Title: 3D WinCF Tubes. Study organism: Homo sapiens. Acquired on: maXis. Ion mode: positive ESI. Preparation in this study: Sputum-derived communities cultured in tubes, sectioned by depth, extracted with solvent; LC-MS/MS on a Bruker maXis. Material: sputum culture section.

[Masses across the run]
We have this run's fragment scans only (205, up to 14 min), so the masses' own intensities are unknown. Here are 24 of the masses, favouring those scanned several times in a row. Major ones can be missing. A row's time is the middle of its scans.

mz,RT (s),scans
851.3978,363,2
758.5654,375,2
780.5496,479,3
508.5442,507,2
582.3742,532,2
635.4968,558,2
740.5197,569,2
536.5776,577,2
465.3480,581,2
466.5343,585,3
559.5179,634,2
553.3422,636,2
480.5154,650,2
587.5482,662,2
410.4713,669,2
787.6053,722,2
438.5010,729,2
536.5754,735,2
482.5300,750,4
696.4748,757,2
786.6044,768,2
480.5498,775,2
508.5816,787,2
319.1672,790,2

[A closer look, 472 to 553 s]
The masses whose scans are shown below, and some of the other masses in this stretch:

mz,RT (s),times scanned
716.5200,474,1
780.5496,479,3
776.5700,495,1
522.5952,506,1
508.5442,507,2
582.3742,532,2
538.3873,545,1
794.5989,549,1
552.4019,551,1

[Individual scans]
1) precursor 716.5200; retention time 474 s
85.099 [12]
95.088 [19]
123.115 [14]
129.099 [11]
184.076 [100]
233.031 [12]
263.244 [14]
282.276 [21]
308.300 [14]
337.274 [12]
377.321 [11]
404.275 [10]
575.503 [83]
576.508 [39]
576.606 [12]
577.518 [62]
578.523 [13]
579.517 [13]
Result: Ion formula C39H75NO8P+; adduct and structure open. Class: Glycerophospholipids.
Peaks:
577.518: C37H69O4+
575.503: C37H67O4+
377.321: C28H41+
337.274: C21H37O3+
282.276: C18H36NO+

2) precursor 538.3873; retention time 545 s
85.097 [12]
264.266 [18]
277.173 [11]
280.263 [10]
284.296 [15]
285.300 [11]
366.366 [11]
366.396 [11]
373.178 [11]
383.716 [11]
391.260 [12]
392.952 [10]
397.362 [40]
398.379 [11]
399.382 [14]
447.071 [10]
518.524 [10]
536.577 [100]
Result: Lipid: LPE 22:0 (C27H56NO7P, [M+H]+). The spectrum gives chain length, not branching or attachment site.
Peaks:
399.382: C25H51O3+
391.260: C20H40O5P+
284.296: C18H38NO+
280.263: C18H34NO+
264.266: C18H34N+

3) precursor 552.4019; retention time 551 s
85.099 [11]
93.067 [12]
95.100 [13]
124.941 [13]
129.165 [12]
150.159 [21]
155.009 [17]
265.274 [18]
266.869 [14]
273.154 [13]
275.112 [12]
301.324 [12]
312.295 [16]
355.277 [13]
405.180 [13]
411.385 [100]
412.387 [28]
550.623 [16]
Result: lysophosphatidylethanolamine; LPE 23:0; C28H58NO7P; [M+H]+. The spectrum gives chain length, not branching or attachment site.
Peaks:
411.385: C26H51O3+
155.009: C3H8O5P+

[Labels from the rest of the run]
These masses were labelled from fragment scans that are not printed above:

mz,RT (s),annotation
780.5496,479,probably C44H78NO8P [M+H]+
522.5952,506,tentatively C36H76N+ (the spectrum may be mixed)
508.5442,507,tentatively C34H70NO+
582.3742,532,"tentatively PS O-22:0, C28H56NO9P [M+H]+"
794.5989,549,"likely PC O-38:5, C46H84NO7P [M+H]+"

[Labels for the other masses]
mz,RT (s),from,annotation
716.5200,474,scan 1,C39H75NO8P+
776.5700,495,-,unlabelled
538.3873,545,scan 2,"LPE 22:0, C27H56NO7P [M+H]+"
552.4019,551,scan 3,"LPE 23:0, C28H58NO7P [M+H]+"